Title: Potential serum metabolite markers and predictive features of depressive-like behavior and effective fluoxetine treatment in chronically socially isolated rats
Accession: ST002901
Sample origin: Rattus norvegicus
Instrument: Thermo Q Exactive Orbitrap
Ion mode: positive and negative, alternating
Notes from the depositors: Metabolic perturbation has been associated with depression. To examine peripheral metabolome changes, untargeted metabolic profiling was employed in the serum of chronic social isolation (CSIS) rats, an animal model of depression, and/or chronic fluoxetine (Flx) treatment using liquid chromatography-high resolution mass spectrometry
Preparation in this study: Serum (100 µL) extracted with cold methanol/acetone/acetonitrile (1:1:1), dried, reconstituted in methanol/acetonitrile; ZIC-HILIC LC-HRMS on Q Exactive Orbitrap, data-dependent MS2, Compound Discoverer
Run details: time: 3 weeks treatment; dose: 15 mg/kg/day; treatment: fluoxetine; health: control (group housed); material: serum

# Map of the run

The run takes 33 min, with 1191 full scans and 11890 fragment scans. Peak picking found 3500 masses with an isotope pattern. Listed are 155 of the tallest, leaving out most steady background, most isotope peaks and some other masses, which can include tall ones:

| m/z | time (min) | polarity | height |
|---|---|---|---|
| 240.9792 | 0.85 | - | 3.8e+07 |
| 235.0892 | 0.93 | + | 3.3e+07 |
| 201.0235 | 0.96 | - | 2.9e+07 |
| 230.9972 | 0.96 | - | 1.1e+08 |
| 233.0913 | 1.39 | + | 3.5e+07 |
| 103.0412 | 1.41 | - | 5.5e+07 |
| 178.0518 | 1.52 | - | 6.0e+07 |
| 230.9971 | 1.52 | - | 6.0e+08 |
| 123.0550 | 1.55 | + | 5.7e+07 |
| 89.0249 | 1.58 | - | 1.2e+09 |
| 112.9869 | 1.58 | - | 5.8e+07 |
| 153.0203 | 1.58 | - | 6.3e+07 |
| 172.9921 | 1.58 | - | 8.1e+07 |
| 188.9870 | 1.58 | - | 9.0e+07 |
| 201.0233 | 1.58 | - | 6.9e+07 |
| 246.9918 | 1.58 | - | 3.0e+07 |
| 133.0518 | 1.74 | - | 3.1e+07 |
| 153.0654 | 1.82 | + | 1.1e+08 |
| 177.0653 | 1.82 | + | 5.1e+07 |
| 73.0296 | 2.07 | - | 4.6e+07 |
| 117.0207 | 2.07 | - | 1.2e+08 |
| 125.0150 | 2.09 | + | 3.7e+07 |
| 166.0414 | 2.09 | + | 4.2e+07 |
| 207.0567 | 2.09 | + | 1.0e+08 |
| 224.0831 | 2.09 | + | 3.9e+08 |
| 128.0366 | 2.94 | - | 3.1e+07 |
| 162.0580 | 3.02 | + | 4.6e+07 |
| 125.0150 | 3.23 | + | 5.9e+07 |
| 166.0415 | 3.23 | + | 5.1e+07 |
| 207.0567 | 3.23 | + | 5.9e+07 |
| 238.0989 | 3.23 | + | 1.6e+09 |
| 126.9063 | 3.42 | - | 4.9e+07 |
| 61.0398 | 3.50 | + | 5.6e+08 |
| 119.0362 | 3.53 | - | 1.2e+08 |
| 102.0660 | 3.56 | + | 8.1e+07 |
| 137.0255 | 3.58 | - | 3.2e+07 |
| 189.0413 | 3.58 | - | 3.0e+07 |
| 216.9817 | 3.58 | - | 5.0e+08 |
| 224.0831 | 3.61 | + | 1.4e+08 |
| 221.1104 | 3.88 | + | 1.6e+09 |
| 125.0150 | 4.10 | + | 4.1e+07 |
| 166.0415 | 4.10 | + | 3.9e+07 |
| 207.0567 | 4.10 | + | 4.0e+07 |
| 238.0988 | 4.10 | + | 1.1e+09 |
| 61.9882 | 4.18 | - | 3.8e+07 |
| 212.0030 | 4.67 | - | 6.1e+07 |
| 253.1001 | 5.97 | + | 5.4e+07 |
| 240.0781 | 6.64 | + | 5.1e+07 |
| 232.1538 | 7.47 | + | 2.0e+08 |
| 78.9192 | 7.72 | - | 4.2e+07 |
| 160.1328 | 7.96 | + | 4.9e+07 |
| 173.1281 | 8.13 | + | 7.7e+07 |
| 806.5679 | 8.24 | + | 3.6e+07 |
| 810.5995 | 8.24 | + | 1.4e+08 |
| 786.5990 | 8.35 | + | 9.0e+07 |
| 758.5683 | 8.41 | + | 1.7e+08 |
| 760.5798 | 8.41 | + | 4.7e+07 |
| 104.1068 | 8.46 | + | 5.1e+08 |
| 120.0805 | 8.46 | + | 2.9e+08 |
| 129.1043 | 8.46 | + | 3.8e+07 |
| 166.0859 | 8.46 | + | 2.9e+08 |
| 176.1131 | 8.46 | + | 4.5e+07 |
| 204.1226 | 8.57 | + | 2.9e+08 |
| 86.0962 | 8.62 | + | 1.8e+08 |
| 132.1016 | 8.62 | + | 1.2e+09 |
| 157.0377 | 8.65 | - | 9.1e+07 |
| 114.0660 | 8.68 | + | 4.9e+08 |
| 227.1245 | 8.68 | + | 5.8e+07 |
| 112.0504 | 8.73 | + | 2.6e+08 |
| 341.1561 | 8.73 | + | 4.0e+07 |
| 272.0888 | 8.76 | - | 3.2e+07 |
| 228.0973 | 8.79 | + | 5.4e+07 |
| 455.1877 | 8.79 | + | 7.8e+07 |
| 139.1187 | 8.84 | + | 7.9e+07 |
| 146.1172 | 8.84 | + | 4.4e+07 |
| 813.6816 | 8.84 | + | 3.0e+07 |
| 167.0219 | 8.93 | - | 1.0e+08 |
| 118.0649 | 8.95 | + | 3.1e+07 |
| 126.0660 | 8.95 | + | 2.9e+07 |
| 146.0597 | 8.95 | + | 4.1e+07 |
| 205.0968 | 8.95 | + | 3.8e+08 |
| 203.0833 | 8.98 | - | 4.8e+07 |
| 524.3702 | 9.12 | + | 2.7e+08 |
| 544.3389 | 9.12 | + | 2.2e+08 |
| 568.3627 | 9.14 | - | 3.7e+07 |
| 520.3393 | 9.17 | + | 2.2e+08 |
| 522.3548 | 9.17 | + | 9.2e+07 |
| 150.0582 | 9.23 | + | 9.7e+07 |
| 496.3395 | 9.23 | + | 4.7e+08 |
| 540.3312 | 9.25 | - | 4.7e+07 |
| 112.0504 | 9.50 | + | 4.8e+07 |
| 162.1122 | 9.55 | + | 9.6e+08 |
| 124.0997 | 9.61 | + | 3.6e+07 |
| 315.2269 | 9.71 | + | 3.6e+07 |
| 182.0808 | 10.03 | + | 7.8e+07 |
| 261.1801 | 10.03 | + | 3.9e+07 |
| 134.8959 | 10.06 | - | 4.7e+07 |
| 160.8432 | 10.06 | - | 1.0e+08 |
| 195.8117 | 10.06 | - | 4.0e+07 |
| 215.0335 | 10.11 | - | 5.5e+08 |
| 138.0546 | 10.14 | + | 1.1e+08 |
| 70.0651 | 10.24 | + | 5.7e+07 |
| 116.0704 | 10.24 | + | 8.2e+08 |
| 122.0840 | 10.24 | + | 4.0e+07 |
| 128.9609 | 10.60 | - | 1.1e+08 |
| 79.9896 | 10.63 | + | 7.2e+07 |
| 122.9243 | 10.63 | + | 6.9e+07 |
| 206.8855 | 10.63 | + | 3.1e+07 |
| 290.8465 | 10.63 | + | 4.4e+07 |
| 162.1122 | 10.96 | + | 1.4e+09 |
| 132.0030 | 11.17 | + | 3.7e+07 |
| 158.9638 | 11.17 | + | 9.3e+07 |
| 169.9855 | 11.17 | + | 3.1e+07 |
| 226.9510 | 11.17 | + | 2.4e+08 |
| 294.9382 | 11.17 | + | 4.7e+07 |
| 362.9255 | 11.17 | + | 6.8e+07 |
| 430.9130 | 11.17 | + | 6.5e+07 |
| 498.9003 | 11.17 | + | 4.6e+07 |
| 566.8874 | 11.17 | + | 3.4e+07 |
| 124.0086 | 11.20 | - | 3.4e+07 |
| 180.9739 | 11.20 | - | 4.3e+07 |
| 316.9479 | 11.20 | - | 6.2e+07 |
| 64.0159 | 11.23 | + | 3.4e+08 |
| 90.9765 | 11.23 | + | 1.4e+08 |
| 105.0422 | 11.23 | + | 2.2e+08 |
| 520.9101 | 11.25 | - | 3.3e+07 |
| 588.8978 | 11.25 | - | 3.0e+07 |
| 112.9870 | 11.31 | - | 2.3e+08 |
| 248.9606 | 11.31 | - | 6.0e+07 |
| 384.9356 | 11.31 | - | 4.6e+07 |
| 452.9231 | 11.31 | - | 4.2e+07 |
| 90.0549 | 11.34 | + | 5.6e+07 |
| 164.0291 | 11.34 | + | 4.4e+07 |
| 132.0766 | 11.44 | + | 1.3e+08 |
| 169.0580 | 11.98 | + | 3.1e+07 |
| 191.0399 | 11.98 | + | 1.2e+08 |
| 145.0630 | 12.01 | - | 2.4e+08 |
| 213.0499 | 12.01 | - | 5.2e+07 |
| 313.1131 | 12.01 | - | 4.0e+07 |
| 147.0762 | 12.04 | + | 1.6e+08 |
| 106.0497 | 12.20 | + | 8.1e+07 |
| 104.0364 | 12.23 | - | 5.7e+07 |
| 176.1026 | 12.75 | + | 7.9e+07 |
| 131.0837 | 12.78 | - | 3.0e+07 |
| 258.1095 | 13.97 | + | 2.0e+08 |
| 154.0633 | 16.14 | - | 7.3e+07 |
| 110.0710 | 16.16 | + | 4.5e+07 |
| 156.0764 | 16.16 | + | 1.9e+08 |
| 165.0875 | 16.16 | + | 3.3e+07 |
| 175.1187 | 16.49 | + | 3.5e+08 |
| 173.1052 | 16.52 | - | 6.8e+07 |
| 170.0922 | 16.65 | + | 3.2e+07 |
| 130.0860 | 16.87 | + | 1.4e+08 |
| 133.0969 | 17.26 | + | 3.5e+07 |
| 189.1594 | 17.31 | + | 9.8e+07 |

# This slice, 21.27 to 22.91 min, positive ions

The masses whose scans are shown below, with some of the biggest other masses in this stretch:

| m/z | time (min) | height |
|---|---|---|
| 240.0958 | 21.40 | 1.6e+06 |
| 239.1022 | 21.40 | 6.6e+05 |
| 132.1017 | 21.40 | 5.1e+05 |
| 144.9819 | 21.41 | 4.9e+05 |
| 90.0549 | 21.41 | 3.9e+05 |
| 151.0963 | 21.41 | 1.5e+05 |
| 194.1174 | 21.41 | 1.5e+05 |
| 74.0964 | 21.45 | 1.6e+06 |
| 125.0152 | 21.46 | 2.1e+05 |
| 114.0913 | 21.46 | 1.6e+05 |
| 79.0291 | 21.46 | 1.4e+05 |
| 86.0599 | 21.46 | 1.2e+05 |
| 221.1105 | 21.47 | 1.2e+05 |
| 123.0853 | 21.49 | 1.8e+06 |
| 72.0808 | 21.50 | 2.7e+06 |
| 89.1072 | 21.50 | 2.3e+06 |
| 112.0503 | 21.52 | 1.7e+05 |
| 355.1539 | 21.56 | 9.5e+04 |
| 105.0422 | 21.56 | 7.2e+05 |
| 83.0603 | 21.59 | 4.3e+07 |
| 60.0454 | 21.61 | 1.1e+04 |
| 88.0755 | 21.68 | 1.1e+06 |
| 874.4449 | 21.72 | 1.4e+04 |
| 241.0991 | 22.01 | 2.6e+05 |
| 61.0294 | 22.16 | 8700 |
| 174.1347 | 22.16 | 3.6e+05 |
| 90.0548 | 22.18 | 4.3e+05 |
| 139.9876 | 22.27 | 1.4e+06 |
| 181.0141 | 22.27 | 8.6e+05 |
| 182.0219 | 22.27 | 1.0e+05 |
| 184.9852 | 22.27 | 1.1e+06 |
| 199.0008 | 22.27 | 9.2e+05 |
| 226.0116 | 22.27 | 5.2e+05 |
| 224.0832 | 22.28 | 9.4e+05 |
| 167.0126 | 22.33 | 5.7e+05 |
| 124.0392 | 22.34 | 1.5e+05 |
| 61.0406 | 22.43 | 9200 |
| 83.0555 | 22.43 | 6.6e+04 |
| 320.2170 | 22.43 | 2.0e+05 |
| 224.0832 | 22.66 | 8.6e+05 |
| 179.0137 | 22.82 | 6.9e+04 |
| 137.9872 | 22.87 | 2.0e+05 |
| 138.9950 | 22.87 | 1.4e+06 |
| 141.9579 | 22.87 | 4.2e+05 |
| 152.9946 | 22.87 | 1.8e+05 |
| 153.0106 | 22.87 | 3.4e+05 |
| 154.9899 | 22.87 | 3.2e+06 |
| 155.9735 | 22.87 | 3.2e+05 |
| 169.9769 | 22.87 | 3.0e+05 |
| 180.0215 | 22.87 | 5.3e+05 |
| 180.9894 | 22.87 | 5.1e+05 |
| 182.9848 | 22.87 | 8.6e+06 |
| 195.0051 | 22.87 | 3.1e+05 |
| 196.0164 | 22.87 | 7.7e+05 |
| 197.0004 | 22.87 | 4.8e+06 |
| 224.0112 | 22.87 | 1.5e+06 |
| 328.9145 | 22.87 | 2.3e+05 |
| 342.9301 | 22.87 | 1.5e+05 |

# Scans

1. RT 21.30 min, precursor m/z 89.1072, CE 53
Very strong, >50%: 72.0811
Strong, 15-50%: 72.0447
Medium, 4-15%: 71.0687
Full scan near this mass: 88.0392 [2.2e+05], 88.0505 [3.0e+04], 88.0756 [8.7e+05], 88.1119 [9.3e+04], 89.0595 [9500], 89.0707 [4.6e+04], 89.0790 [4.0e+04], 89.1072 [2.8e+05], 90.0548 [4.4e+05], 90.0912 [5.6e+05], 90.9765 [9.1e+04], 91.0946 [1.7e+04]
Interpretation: Putrescine, NCCCCN; C4H12N2, [M+H]+. No standard was run.
Fragment ions: m/z 72.0811 C4H10N+ (loss of NH3)
Ranked candidates for C4H12N2 [M+H]+: 0.91 Putrescine, NCCCCN | 0.09 other

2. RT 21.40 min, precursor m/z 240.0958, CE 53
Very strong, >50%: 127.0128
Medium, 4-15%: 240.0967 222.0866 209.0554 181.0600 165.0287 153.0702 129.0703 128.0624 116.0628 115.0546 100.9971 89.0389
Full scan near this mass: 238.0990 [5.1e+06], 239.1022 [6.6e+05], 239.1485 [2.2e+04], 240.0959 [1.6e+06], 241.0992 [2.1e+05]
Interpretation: Composition C13H17ClNO+; not identified further. What was isolated is the M+2 isotope of that ion.

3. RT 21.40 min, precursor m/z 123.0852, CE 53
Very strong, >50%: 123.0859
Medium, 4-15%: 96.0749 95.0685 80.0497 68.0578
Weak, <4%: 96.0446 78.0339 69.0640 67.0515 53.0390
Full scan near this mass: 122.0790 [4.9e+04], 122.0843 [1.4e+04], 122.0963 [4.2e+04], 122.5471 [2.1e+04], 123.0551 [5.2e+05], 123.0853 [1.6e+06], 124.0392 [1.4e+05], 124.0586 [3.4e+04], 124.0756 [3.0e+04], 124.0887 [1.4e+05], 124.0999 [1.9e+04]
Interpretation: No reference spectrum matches. No formula scored well. Mass differences fit HCN to 96.0749.

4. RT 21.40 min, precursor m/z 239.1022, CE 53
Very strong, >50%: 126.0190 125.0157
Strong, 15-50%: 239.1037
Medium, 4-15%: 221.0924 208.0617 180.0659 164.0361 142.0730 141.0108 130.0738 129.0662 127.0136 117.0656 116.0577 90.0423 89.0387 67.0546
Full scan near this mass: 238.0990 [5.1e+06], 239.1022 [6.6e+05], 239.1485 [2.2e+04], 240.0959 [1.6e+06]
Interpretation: Composition C13H17ClNO+; not identified further. What was isolated is the M+1 isotope of that ion.

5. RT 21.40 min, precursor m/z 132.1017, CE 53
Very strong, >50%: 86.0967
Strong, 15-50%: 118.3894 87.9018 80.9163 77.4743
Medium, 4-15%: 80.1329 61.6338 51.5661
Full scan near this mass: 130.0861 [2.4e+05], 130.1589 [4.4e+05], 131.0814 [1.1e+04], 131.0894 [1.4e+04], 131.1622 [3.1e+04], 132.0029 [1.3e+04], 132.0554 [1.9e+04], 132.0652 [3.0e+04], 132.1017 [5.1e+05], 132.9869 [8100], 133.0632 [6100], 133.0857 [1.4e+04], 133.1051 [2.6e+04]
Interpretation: C6H14NO2+; most likely C6H13NO2 as [M+H]+. No structure assigned. Much of the strong signal is not assigned to this ion.

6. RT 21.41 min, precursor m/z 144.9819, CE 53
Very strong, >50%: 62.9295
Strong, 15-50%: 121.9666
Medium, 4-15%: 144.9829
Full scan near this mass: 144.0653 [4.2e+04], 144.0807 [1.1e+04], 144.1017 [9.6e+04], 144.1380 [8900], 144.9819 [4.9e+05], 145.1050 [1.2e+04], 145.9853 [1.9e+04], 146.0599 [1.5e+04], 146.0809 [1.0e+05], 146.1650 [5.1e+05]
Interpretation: Likely inorganic or metal-containing ion. This scan alone may not settle the call.

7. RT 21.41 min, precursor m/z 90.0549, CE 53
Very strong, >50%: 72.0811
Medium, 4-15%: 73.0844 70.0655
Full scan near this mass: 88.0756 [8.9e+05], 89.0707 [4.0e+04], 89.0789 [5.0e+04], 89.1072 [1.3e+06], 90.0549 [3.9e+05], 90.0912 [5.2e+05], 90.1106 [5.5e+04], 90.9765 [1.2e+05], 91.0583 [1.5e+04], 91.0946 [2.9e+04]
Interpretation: Composition C3H8NO2+; not identified further. Much of the strong signal is not assigned to this ion. The spectrum may be mixed.

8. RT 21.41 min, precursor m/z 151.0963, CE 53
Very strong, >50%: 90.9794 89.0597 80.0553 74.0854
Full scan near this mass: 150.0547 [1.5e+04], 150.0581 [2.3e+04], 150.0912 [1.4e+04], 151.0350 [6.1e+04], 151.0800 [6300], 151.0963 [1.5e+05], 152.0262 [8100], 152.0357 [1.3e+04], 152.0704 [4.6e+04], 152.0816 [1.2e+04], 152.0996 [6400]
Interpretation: C6H15O4+; most likely C6H14O4 as [M+H]+. No structure assigned. Much of the strong signal is not assigned to this ion.

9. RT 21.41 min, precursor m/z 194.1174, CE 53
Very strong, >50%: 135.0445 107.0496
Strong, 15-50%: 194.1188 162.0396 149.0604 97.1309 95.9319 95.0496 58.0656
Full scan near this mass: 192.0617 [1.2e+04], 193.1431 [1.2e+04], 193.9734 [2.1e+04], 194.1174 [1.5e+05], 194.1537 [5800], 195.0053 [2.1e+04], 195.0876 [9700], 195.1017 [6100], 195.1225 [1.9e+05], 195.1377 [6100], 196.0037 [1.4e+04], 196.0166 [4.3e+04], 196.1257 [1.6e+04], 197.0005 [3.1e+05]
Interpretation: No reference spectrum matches. No formula scored well. Mass differences fit C2H7N to 149.0604, C3H9N to 135.0445.

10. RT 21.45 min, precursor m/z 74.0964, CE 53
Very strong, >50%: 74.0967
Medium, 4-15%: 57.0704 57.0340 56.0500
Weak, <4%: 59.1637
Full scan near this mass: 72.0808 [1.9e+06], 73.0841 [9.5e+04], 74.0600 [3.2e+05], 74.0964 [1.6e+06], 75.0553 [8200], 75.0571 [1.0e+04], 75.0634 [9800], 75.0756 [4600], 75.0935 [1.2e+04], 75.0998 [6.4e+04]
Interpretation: Composition C4H12N+; not identified further.

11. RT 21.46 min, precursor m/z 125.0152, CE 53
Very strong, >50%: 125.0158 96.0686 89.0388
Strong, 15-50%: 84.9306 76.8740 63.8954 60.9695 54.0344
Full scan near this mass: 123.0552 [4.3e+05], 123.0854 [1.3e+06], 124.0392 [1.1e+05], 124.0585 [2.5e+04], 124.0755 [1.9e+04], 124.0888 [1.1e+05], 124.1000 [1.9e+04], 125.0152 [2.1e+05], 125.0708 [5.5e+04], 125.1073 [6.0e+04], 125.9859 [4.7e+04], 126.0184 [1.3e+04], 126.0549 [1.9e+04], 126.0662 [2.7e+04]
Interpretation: Ion formula probably C7H6Cl+. This scan alone may not settle the call.

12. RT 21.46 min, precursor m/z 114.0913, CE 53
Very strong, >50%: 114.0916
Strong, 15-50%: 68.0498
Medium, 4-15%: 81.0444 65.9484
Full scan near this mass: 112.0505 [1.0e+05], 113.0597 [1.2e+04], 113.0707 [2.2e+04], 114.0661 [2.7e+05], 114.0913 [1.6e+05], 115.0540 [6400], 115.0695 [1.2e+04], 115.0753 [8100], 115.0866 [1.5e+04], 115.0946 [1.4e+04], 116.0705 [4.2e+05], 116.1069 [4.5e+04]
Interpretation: Ion formula probably C6H12NO+. The spectrum may be mixed.

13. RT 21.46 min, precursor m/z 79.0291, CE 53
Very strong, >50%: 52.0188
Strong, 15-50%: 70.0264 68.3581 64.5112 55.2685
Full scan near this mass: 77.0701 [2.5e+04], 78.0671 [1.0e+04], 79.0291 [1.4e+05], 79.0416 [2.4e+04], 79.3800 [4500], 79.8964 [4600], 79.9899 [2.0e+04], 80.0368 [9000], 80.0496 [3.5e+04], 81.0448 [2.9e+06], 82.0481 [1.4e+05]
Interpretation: Ion formula probably C4H3N2+.
Fragment ions: m/z 52.0188 C3H2N+ (loss of HCN)

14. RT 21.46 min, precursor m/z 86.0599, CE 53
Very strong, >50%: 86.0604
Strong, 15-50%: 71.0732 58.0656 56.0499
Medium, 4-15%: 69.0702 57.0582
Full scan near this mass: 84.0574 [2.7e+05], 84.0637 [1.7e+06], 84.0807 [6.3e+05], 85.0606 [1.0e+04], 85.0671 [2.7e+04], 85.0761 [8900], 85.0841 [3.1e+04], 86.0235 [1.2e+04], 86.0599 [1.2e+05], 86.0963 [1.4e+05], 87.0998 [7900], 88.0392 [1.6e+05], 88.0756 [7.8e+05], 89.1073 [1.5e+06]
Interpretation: C4H8NO+; most likely C4H7NO as [M+H]+. No structure assigned. The spectrum may be mixed.
Fragment ions: m/z 56.0499 C3H6N+ (loss of CH2O) | m/z 58.0656 C3H8N+ (loss of CO) | m/z 86.0604 C4H8NO+ (precursor)
Ranked candidates for C4H7NO [M+H]+: 0.13 2-Pyrrolidinone, OC1=NCCC1 | 0.04 1-(aziridin-1-yl)ethanone, CC(=O)N1CC1 | 0.83 other

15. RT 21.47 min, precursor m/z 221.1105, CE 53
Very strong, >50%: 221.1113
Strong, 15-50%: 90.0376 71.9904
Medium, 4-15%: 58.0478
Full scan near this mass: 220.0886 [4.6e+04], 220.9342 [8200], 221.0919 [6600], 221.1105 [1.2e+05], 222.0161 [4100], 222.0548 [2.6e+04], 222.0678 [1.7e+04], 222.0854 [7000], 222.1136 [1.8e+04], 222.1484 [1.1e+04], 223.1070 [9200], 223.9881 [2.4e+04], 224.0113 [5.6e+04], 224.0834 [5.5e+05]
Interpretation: Likely Xylazine, Cc1cccc(C)c1NC1=NCCCS1 (C12H16N2S, [M+H]+).
Fragment ions: m/z 71.9904 C2H2NS+ | m/z 90.0376 C3H8NS+ | m/z 221.1113 C12H17N2S+ (precursor)
Ranked candidates for C12H16N2S [M+H]+: 0.71 Xylazine, Cc1cccc(C)c1NC1=NCCCS1 | 0.04 N-(2,5-dimethylphenyl)-5,6-dihydro-4H-1,3-thiazin-2-amine, Cc1ccc(C)c(NC2=NCCCS2)c1 | 0.04 N-(2,3-dimethylphenyl)-5,6-dihydro-4H-1,3-thiazin-2-amine, Cc1cccc(NC2=NCCCS2)c1C | 0.21 other

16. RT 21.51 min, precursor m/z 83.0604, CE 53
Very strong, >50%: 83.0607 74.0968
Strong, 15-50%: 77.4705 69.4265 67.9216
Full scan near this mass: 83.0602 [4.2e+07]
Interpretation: Composition C4H7N2+; not identified further. This scan alone may not settle the call. Much of the strong signal is not assigned to this ion.

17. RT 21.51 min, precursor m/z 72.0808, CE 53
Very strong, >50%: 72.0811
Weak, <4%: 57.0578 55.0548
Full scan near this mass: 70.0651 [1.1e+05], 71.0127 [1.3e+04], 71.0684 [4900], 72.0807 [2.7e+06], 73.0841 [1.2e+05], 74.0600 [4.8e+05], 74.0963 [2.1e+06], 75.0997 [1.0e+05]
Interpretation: This mass peaks at the same time as that of scan 1, and together they fit one molecule, C4H12N2, as [M+H]+ there and [M+H-NH3]+ here. That would make the ion C4H10N+.
Fragment ions: m/z 55.0548 C4H7+ (loss of NH3) | m/z 72.0811 C4H10N+ (precursor)
Ranked candidates: 0.38 Pyrrolidine, C1CCNC1 as [M+H]+ | 0.05 1-amino-2-methylpropan-2-ol, CC(C)(O)CN as [M+H-H2O]+ | 0.57 other

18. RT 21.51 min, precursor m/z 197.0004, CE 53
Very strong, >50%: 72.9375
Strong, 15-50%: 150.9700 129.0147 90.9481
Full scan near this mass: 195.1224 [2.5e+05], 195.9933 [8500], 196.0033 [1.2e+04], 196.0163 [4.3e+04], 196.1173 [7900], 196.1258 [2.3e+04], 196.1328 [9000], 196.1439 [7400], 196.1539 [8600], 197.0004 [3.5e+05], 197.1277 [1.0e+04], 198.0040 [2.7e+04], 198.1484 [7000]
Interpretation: Likely inorganic or metal-containing ion.

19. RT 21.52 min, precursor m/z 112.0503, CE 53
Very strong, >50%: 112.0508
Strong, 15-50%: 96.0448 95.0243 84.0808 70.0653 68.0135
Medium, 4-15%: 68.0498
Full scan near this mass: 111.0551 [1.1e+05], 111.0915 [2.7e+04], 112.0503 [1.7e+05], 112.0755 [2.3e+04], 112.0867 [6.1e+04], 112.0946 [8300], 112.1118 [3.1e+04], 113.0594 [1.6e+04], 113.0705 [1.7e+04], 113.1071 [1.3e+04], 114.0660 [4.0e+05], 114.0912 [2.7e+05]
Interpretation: C4H6N3O+; most likely C4H5N3O as [M+H]+. No structure assigned.

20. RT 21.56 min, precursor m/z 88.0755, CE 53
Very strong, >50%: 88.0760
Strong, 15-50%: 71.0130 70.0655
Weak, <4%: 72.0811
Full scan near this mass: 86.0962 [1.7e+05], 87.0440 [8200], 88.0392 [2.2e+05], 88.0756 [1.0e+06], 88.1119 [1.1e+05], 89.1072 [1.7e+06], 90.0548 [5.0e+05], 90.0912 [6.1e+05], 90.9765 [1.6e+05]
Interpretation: C4H10NO+; most likely C4H9NO as [M+H]+. No structure assigned.
Fragment ions: m/z 70.0655 C4H8N+ (loss of H2O) | m/z 88.0760 C4H10NO+ (precursor)
Ranked candidates for C4H9NO [M+H]+: 0.26 2-(1-Aziridinyl)ethanol, OCCN1CC1 | 0.08 (1-methylaziridin-2-yl)methanol, CN1CC1CO | 0.06 3-aminobut-3-en-2-ol, C=C(N)C(C)O | 0.60 other

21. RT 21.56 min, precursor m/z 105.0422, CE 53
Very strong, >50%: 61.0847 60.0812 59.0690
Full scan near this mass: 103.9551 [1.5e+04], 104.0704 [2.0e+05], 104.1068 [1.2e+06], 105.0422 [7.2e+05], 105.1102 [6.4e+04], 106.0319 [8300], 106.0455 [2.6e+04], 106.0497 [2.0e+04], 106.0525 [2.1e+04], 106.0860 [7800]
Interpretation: Ion formula probably C4H6N2Na+. Another ion of the same compound would help confirm this.

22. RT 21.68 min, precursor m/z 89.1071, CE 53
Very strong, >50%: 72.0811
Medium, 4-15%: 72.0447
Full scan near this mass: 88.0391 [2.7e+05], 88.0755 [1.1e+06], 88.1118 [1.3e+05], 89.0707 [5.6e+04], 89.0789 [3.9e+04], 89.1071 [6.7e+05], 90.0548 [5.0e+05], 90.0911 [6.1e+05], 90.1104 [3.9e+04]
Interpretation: Putrescine, NCCCCN; C4H12N2, [M+H]+. No standard was run. Likely class: Organonitrogen compounds.
Fragment ions: m/z 72.0811 C4H10N+ (loss of NH3)
Ranked candidates for C4H12N2 [M+H]+: 0.91 Putrescine, NCCCCN | 0.09 other

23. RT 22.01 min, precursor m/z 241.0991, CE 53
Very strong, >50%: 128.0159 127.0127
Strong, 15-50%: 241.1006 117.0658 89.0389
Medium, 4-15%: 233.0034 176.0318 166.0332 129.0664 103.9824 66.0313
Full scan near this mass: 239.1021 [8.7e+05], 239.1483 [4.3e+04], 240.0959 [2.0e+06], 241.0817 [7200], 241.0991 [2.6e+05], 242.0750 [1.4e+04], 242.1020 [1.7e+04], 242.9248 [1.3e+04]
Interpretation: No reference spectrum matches. No formula scored well.

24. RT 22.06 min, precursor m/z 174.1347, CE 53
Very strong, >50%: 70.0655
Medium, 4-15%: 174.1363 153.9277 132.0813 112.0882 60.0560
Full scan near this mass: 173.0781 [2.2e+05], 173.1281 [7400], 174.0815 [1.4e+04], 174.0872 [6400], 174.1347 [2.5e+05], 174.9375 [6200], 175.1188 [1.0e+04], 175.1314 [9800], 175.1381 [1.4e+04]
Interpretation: C6H16N5O+; most likely C6H15N5O as [M+H]+. No structure assigned.
Fragment ions: m/z 70.0655 C4H8N+ | m/z 112.0882 C5H10N3+ (loss of CH6N2O) | m/z 174.1363 C6H16N5O+ (precursor)
Ranked candidates for C6H15N5O [M+H]+: 0.23 2-amino-5-carbamimidamidopentanimidic acid, N=C(N)NCCCC(N)C(N)=O | 0.77 other

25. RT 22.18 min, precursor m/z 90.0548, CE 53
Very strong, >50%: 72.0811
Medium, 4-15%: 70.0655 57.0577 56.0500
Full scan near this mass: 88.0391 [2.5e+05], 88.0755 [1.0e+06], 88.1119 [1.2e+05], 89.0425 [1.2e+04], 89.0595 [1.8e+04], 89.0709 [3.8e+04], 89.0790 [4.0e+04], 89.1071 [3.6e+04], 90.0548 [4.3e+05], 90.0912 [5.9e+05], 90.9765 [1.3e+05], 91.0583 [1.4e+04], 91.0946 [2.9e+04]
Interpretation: Composition C3H8NO2+; not identified further. Much of the strong signal is not assigned to this ion. The spectrum may be mixed.

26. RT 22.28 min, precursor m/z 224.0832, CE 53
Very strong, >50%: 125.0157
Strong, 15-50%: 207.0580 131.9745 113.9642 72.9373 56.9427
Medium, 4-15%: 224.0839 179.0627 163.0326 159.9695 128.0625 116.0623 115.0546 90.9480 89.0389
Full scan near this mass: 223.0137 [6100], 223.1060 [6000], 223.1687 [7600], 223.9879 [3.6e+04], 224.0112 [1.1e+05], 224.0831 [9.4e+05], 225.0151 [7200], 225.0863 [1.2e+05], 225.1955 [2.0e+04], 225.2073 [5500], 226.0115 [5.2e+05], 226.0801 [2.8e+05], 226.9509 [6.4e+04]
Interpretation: Composition C12H15ClNO+; not identified further. Much of the strong signal is not assigned to this ion.

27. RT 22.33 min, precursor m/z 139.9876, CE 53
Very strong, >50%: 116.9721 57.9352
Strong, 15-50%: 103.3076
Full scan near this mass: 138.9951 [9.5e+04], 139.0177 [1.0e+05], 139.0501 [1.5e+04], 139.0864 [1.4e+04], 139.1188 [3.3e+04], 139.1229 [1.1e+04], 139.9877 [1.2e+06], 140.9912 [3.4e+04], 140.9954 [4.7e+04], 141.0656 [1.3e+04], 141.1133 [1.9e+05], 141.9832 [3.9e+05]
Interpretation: Likely inorganic or metal-containing ion.

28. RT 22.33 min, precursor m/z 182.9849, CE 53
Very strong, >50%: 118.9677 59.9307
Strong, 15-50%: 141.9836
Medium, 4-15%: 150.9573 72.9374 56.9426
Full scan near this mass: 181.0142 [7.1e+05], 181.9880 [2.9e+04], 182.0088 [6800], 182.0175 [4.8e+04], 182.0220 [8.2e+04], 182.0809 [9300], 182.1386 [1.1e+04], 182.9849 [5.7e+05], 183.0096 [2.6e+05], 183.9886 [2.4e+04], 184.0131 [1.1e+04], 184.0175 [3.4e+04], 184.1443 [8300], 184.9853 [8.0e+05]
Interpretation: Likely inorganic or metal-containing ion.

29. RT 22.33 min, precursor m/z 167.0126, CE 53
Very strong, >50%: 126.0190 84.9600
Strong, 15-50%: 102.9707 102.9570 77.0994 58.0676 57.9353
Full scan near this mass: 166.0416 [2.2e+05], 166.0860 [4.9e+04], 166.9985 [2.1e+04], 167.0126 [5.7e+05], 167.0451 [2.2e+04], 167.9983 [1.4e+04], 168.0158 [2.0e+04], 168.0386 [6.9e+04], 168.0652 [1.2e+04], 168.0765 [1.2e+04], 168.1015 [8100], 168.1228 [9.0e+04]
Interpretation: Likely inorganic or metal-containing ion.

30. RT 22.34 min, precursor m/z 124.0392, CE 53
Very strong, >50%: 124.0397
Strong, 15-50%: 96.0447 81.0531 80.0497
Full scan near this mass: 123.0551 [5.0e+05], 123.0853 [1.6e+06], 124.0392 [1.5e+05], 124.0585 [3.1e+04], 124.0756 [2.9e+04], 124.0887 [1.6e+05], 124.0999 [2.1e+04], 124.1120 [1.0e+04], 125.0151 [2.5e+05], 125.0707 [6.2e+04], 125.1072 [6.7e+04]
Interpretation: C6H6NO2+; most likely C6H5NO2 as [M+H]+. No structure assigned.
Fragment ions: m/z 80.0497 C5H6N+ (loss of CO2) | m/z 96.0447 C5H6NO+ (loss of CO) | m/z 124.0397 C6H6NO2+ (precursor)
Ranked candidates for C6H5NO2 [M+H]+: 0.32 nicotinic acid, O=C(O)c1cccnc1 | 0.18 Isonicotinic acid, O=C(O)c1ccncc1 | 0.50 other

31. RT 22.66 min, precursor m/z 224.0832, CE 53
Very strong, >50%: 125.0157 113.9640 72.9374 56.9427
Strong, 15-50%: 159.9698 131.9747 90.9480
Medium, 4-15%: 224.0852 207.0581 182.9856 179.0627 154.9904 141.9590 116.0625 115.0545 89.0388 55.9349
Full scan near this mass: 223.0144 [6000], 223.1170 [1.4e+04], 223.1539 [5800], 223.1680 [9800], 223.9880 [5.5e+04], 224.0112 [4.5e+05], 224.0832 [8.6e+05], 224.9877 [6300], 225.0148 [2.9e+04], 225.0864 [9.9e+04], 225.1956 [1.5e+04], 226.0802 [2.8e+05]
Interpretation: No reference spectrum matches. No formula scored well. Mass differences fit NH3 to 207.0581.

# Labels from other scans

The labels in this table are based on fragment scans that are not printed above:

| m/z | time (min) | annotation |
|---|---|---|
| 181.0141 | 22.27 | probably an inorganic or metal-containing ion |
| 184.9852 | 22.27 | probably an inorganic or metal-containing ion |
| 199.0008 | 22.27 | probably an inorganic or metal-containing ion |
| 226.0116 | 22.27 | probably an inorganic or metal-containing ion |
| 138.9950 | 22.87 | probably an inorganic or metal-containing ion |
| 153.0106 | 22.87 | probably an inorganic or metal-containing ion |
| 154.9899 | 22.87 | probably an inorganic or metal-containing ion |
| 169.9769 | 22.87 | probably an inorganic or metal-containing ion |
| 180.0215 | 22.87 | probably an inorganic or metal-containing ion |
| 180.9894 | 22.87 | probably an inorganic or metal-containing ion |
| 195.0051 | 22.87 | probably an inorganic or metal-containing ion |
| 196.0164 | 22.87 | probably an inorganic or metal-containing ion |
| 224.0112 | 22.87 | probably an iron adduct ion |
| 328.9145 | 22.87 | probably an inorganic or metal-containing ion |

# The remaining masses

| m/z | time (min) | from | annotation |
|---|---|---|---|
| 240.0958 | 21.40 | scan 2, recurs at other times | perhaps an isotope peak of C13H17ClNO+ (perhaps background, or a peak's tail) |
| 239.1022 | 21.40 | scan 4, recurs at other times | perhaps an isotope peak of C13H17ClNO+ (perhaps background, or a peak's tail) |
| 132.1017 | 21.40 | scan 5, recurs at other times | probably C6H13NO2 [M+H]+ (the spectrum may be mixed) (perhaps background, or a peak's tail) |
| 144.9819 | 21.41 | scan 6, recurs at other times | probably an inorganic or metal-containing ion (perhaps background, or a peak's tail) |
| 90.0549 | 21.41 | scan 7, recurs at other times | probably C3H8NO2+ (the spectrum may be mixed) (perhaps background, or a peak's tail) |
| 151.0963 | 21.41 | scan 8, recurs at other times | probably C6H14O4 [M+H]+ (the spectrum may be mixed) (perhaps background, or a peak's tail) |
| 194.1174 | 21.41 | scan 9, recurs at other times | unassigned (perhaps background, or a peak's tail) |
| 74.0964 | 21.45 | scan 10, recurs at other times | probably C4H12N+ (perhaps background, or a peak's tail) |
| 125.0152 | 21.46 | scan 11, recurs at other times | tentatively C7H6Cl+ (perhaps background, or a peak's tail) |
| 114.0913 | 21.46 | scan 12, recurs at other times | tentatively C6H12NO+ (the spectrum may be mixed) (perhaps background, or a peak's tail) |
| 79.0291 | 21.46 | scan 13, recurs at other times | tentatively C4H3N2+ (perhaps background, or a peak's tail) |
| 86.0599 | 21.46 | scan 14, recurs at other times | probably C4H7NO [M+H]+ (the spectrum may be mixed) (perhaps background, or a peak's tail) |
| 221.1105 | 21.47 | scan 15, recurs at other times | likely Xylazine, C12H16N2S [M+H]+ (perhaps background, or a peak's tail) |
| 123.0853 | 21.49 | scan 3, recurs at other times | unassigned (perhaps background, or a peak's tail) |
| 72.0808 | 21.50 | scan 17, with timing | probably [M+H-NH3]+ of the molecule that gives 89.1072 (Putrescine) |
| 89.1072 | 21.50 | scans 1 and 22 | Putrescine, C4H12N2 [M+H]+ |
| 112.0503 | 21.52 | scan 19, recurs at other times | probably C4H5N3O [M+H]+ (perhaps background, or a peak's tail) |
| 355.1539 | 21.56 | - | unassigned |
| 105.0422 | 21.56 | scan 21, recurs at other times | tentatively C4H6N2Na+ (perhaps background, or a peak's tail) |
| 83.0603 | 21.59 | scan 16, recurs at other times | probably C4H7N2+ (the spectrum may be mixed) (perhaps background, or a peak's tail) |
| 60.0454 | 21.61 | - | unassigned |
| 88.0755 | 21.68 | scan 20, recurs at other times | probably C4H9NO [M+H]+ (perhaps background, or a peak's tail) |
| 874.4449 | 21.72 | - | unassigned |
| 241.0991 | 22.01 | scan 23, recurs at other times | unassigned (perhaps background, or a peak's tail) |
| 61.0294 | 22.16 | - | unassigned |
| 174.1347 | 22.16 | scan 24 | probably C6H15N5O [M+H]+ |
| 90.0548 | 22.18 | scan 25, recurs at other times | probably C3H8NO2+ (the spectrum may be mixed) (perhaps background, or a peak's tail) |
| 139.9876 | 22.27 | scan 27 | probably an inorganic or metal-containing ion |
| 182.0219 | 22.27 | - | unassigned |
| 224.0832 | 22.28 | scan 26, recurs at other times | probably C12H15ClNO+ (the spectrum may be mixed) (perhaps background, or a peak's tail) |
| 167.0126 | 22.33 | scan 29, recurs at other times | probably an inorganic or metal-containing ion (perhaps background, or a peak's tail) |
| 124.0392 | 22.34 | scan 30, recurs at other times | probably C6H5NO2 [M+H]+ (perhaps background, or a peak's tail) |
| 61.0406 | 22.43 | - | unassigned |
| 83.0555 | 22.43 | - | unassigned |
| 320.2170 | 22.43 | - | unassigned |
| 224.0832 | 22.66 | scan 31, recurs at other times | unassigned (perhaps background, or a peak's tail) |
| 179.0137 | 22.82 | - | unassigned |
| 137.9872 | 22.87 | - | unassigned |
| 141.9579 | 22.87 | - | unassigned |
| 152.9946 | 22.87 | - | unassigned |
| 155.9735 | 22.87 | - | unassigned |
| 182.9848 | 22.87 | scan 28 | probably an inorganic or metal-containing ion |
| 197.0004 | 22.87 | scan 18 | probably an inorganic or metal-containing ion |
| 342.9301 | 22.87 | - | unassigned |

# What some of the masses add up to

- At 21.50 min, 2 masses probably come from one molecule, Putrescine (C4H12N2): 89.1072 [M+H]+ and 72.0808 [M+H-NH3]+.